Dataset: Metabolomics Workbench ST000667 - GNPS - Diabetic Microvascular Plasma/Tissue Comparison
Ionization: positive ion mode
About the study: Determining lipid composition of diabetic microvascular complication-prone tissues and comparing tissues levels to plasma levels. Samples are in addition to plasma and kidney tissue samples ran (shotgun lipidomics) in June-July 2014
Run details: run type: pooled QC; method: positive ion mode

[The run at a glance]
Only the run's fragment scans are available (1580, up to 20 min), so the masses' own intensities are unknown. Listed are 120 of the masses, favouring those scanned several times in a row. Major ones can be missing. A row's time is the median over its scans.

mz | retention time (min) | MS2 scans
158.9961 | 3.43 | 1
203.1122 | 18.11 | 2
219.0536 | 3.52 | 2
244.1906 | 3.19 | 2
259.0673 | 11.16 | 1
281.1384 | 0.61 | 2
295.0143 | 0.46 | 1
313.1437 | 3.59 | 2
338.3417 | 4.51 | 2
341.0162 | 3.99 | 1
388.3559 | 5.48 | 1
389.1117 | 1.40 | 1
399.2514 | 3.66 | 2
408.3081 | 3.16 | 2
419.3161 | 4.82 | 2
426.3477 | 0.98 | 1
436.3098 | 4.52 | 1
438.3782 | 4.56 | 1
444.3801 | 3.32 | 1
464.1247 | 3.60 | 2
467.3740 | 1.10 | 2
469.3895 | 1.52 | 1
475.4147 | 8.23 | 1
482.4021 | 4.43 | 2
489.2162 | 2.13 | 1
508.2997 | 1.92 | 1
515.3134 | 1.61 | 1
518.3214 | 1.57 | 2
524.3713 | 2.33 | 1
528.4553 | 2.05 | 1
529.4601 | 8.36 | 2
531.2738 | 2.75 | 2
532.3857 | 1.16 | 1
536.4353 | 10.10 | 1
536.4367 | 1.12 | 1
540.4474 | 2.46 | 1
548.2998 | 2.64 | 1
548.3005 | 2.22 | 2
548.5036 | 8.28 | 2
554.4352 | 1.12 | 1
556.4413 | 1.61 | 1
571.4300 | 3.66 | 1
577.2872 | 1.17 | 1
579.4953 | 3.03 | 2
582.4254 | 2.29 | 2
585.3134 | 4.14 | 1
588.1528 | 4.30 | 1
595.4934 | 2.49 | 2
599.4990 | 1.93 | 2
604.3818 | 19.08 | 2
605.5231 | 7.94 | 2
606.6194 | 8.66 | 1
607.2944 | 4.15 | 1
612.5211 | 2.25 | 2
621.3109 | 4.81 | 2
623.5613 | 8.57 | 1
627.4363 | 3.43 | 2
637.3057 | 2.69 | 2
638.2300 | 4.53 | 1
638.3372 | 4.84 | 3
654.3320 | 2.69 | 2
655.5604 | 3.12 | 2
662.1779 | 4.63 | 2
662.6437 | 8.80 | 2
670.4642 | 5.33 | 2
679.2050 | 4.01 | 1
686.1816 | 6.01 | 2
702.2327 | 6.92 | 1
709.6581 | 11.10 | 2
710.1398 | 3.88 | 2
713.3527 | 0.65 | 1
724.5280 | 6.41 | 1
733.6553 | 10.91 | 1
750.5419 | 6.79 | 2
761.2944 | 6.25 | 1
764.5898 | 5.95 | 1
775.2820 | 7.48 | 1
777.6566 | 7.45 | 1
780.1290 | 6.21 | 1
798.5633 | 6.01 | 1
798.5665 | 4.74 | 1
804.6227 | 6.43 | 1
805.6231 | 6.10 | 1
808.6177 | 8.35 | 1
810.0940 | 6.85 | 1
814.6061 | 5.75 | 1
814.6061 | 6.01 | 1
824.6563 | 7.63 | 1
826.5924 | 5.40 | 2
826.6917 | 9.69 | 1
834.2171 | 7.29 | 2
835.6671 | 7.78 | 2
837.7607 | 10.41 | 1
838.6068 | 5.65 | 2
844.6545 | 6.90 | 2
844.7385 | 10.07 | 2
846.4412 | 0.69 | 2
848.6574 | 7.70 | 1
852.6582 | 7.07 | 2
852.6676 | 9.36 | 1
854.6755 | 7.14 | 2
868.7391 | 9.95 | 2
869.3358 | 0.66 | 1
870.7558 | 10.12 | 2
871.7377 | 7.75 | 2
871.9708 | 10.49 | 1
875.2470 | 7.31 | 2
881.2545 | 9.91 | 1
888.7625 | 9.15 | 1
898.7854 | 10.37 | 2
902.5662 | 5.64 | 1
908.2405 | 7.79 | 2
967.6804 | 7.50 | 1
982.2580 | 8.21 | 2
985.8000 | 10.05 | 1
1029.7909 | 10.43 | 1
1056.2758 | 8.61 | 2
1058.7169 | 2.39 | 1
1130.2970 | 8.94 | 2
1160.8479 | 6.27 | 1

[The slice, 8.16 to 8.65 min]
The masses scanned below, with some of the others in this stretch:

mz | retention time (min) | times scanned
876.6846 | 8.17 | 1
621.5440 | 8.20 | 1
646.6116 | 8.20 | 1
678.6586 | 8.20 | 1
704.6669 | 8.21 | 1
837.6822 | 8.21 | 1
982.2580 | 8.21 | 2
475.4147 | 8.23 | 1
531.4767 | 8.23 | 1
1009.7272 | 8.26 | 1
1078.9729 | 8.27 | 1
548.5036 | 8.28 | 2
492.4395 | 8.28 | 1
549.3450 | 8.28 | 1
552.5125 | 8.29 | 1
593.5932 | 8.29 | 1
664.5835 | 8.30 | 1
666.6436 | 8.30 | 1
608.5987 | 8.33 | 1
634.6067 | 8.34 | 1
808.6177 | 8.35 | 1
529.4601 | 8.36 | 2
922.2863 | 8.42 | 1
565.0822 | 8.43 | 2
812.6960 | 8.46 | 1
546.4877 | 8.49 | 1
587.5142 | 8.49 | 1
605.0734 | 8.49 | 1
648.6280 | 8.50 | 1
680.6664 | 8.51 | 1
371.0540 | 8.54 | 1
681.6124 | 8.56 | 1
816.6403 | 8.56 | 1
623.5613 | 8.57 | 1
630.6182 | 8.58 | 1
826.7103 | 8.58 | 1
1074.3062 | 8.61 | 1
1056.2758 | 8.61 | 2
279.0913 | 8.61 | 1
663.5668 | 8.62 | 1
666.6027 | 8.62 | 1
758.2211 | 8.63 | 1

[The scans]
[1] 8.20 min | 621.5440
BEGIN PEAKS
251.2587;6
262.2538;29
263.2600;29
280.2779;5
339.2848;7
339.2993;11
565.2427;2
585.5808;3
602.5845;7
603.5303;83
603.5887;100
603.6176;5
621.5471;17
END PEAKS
Ion formula probably C39H73O5+. Some main peaks are unassigned, so the spectrum may be mixed.

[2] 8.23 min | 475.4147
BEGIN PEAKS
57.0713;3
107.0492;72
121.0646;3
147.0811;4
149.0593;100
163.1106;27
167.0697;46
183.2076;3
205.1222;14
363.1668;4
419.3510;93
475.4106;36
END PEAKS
[M+H]+ of C31H54O3; a weak lead is octadecyl 3-(3-tert-butyl-4-hydroxyphenyl)propanoate, CCCCCCCCCCCCCCCCCCOC(=O)CCc1ccc(O)c(C(C)(C)C)c1 or something close to it.
Annotated peaks: 107.0492 C7H7O+; 147.0811 C10H11O+; 149.0593 C9H9O2+; 167.0697 C9H11O3+; 205.1222 C13H17O2+; 419.3510 C27H47O3+ (C4H8 lost); 475.4106 C31H55O3+ precursor

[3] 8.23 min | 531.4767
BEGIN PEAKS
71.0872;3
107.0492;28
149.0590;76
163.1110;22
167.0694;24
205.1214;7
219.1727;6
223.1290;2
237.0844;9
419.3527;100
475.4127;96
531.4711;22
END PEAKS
Likely Irganox 1076, CCCCCCCCCCCCCCCCCCOC(=O)CCc1cc(C(C)(C)C)c(O)c(C(C)(C)C)c1 or a close isomer (C35H62O3, [M+H]+). Likely class: Fatty Acyls.
Annotated peaks: 107.0492 C7H7O+; 149.0590 C9H9O2+; 163.1110 C11H15O+; 167.0694 C9H11O3+; 205.1214 C13H17O2+; 419.3527 C27H47O3+; 475.4127 C31H55O3+ (C4H8 lost)

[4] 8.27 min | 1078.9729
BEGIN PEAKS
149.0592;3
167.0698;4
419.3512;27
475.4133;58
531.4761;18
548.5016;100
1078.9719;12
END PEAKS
Appears at about the same time as scan 3, and together they fit one molecule, C35H62O3, as [M+H]+ there and [2M+NH4]+ here. That would make the ion C70H128NO6+.

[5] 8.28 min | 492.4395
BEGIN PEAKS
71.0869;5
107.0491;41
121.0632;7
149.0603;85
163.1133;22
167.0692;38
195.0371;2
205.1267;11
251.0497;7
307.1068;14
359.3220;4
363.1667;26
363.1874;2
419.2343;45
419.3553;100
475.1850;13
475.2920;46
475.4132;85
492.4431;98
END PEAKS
Elutes with scan 2, and the two masses fit one molecule, C31H54O3, as [M+H]+ there and [M+NH4]+ here. That would make the ion C31H58NO3+.

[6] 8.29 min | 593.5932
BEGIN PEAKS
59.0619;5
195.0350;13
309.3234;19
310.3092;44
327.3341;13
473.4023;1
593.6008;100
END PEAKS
Ion formula probably C38H77N2O2+. A better scan would help confirm this.

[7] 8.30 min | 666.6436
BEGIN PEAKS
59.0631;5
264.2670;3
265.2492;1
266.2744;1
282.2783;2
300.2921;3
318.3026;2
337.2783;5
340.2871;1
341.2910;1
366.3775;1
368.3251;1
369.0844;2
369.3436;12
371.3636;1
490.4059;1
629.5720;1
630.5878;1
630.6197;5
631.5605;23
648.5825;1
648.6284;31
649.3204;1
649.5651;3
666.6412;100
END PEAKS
Composition C42H84NO4+; not identified further. A better scan would help confirm this.

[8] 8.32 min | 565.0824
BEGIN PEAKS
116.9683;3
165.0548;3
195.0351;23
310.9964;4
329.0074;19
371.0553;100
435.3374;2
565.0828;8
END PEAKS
Tentative formulas, best first: C16H27N2O16P2+ 0.10.

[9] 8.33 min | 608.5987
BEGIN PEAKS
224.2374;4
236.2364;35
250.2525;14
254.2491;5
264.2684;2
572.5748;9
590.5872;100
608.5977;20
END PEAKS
A weak lead: Cer 39:1;O2, C39H77NO3, [M+H]+.
Annotated peaks: 236.2364 C16H30N+; 250.2525 C17H32N+; 254.2491 C16H32NO+; 572.5748 C39H74NO+ (2 H2O lost); 590.5872 C39H76NO2+ (H2O lost); 608.5977 C39H78NO3+ precursor

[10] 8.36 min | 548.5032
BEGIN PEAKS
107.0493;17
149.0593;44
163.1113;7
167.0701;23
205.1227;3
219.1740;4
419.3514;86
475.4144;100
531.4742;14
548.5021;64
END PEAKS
Elutes with scan 3, and together they fit one molecule, C35H62O3, as [M+H]+ there and [M+NH4]+ here. Likely Irganox 1076, CCCCCCCCCCCCCCCCCCOC(=O)CCc1cc(C(C)(C)C)c(O)c(C(C)(C)C)c1 or a close isomer (C35H62O3, [M+NH4]+).
Annotated peaks: 107.0493 C7H7O+; 149.0593 C9H9O2+; 163.1113 C11H15O+; 167.0701 C9H11O3+; 419.3514 C27H47O3+; 475.4144 C31H55O3+ (C4H11N lost); 531.4742 C35H63O3+ (NH3 lost); 548.5021 C35H66NO3+ precursor

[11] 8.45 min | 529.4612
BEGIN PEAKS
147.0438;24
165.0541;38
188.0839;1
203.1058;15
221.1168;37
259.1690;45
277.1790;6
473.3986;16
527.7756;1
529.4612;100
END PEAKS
[M+H]+ of C35H60O3; a weak lead is CCCCCCCCCCCCCCCCCCOC(=O)C=Cc1cc(C(C)(C)C)c(O)c(C(C)(C)C)c1 or something close to it. Likely class: Fatty Acyls.
Annotated peaks: 147.0438 C9H7O2+; 165.0541 C9H9O3+; 203.1058 C13H15O2+; 221.1168 C13H17O3+; 259.1690 C17H23O2+; 277.1790 C17H25O3+; 473.3986 C31H53O3+ (C4H8 lost); 529.4612 C35H61O3+ precursor

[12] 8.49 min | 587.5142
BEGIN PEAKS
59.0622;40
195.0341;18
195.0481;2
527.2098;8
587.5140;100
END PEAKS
Composition C37H67N2O3+; not identified further. This ion alone may not settle the call.

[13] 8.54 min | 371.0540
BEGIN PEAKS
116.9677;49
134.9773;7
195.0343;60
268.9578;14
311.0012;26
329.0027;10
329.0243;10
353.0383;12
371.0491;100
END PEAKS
Likely metal adduct ion.

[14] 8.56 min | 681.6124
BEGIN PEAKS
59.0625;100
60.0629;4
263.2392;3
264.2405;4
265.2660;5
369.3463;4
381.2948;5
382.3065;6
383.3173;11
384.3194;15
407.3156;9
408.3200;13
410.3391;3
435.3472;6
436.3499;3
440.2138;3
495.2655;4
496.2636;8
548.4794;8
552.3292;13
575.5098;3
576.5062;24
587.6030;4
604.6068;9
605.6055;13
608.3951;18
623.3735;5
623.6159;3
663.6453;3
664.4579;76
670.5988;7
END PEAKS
Ion formula probably C41H81N2O5+. A better scan would help confirm this.

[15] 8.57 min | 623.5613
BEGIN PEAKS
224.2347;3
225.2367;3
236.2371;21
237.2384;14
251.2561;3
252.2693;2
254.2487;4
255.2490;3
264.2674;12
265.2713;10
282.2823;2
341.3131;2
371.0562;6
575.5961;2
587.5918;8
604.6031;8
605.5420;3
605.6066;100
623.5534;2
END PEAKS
Composition C39H75O5+; not identified further. Some main peaks are unassigned, so the spectrum may be mixed.

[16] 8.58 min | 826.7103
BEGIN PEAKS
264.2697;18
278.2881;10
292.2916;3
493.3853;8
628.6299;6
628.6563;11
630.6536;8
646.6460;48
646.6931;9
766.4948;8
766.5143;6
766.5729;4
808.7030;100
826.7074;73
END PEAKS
Losses from the precursor: H2O to 808.7030, C6H12O6 to 646.6460.

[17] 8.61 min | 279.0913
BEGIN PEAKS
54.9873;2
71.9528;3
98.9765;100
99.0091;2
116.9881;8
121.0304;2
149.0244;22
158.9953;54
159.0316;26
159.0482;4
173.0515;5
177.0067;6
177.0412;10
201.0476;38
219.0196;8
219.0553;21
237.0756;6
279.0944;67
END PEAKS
Composition C18H16OP+; not identified further. Some main peaks are unassigned, so the spectrum may be mixed.

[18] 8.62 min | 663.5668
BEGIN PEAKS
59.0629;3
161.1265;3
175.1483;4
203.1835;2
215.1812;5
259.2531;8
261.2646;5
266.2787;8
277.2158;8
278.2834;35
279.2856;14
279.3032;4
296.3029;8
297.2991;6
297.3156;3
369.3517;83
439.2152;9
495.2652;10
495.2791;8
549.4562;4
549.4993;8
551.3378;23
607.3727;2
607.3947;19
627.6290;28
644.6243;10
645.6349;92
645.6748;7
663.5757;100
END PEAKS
Ion formula probably C45H75O3+. A better scan would help confirm this.

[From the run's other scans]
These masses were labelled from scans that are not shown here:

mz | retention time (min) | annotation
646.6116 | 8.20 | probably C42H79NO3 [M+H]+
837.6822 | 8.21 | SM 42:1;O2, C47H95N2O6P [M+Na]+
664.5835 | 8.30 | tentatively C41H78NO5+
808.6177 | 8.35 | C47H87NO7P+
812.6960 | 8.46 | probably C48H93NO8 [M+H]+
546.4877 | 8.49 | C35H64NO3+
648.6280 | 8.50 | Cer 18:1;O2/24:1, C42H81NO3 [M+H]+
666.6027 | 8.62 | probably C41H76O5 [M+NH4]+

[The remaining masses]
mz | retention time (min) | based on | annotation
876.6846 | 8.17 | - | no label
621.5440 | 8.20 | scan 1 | tentatively C39H73O5+ (the spectrum may be mixed)
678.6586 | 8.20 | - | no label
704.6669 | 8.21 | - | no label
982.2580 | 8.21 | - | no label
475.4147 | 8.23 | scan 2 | tentatively octadecyl 3-(3-tert-butyl-4-hydroxyphenyl)propanoate or an isomer, C31H54O3 [M+H]+, usually a lab contaminant
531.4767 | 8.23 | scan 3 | likely Irganox 1076 or an isomer, C35H62O3 [M+H]+, usually a lab contaminant
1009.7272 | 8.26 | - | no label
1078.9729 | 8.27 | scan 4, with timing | probably [2M+NH4]+ of the molecule that gives 531.4767 (likely Irganox 1076 or an isomer), usually a lab contaminant
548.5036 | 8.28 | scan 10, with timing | probably [M+NH4]+ of the molecule that gives 531.4767 (likely Irganox 1076 or an isomer), usually a lab contaminant
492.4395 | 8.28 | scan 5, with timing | probably [M+NH4]+ of the molecule that gives 475.4147 (C31H54O3), usually a lab contaminant
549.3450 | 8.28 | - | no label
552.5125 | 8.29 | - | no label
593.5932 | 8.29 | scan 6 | tentatively C38H77N2O2+
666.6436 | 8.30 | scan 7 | probably C42H84NO4+
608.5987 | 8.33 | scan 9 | tentatively Cer 39:1;O2, C39H77NO3 [M+H]+
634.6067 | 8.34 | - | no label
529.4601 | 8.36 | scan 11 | tentatively CCCCCCCCCCCCCCCCCCOC(=O)C=Cc1cc(C(C)(C)C)c(O)c(C(C)(C)C)c1 or an isomer, C35H60O3 [M+H]+, usually a lab contaminant
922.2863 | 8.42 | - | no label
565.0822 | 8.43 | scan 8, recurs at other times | no label (perhaps background, or a peak's tail)
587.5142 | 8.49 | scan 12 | probably C37H67N2O3+
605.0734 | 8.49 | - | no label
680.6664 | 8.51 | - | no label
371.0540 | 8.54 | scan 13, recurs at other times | probably a metal adduct ion (perhaps background, or a peak's tail)
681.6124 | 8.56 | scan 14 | tentatively C41H81N2O5+
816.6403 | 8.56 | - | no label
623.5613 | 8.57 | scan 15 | probably C39H75O5+ (the spectrum may be mixed)
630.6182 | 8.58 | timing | probably [M+H-H2O]+ of the molecule that gives 648.6280 (Cer 18:1;O2/24:1)
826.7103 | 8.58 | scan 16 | no label
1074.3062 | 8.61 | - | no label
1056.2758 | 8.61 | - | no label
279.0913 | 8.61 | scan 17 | probably C18H16OP+ (the spectrum may be mixed)
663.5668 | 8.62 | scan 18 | tentatively C45H75O3+
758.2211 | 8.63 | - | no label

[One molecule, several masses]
- At 8.23 min, 2 masses probably come from one molecule, tentatively octadecyl 3-(3-tert-butyl-4-hydroxyphenyl)propanoate or an isomer (C31H54O3), usually a lab contaminant: 475.4147 [M+H]+ and 492.4395 [M+NH4]+.
- At 8.23 min, 3 masses probably come from one molecule, likely Irganox 1076 or an isomer (C35H62O3), usually a lab contaminant: 531.4767 [M+H]+, 548.5036 [M+NH4]+ and 1078.9729 [2M+NH4]+.
- At 8.50 min, 2 masses probably come from one molecule, Cer 18:1;O2/24:1 (C42H81NO3): 648.6280 [M+H]+ and 630.6182 [M+H-H2O]+.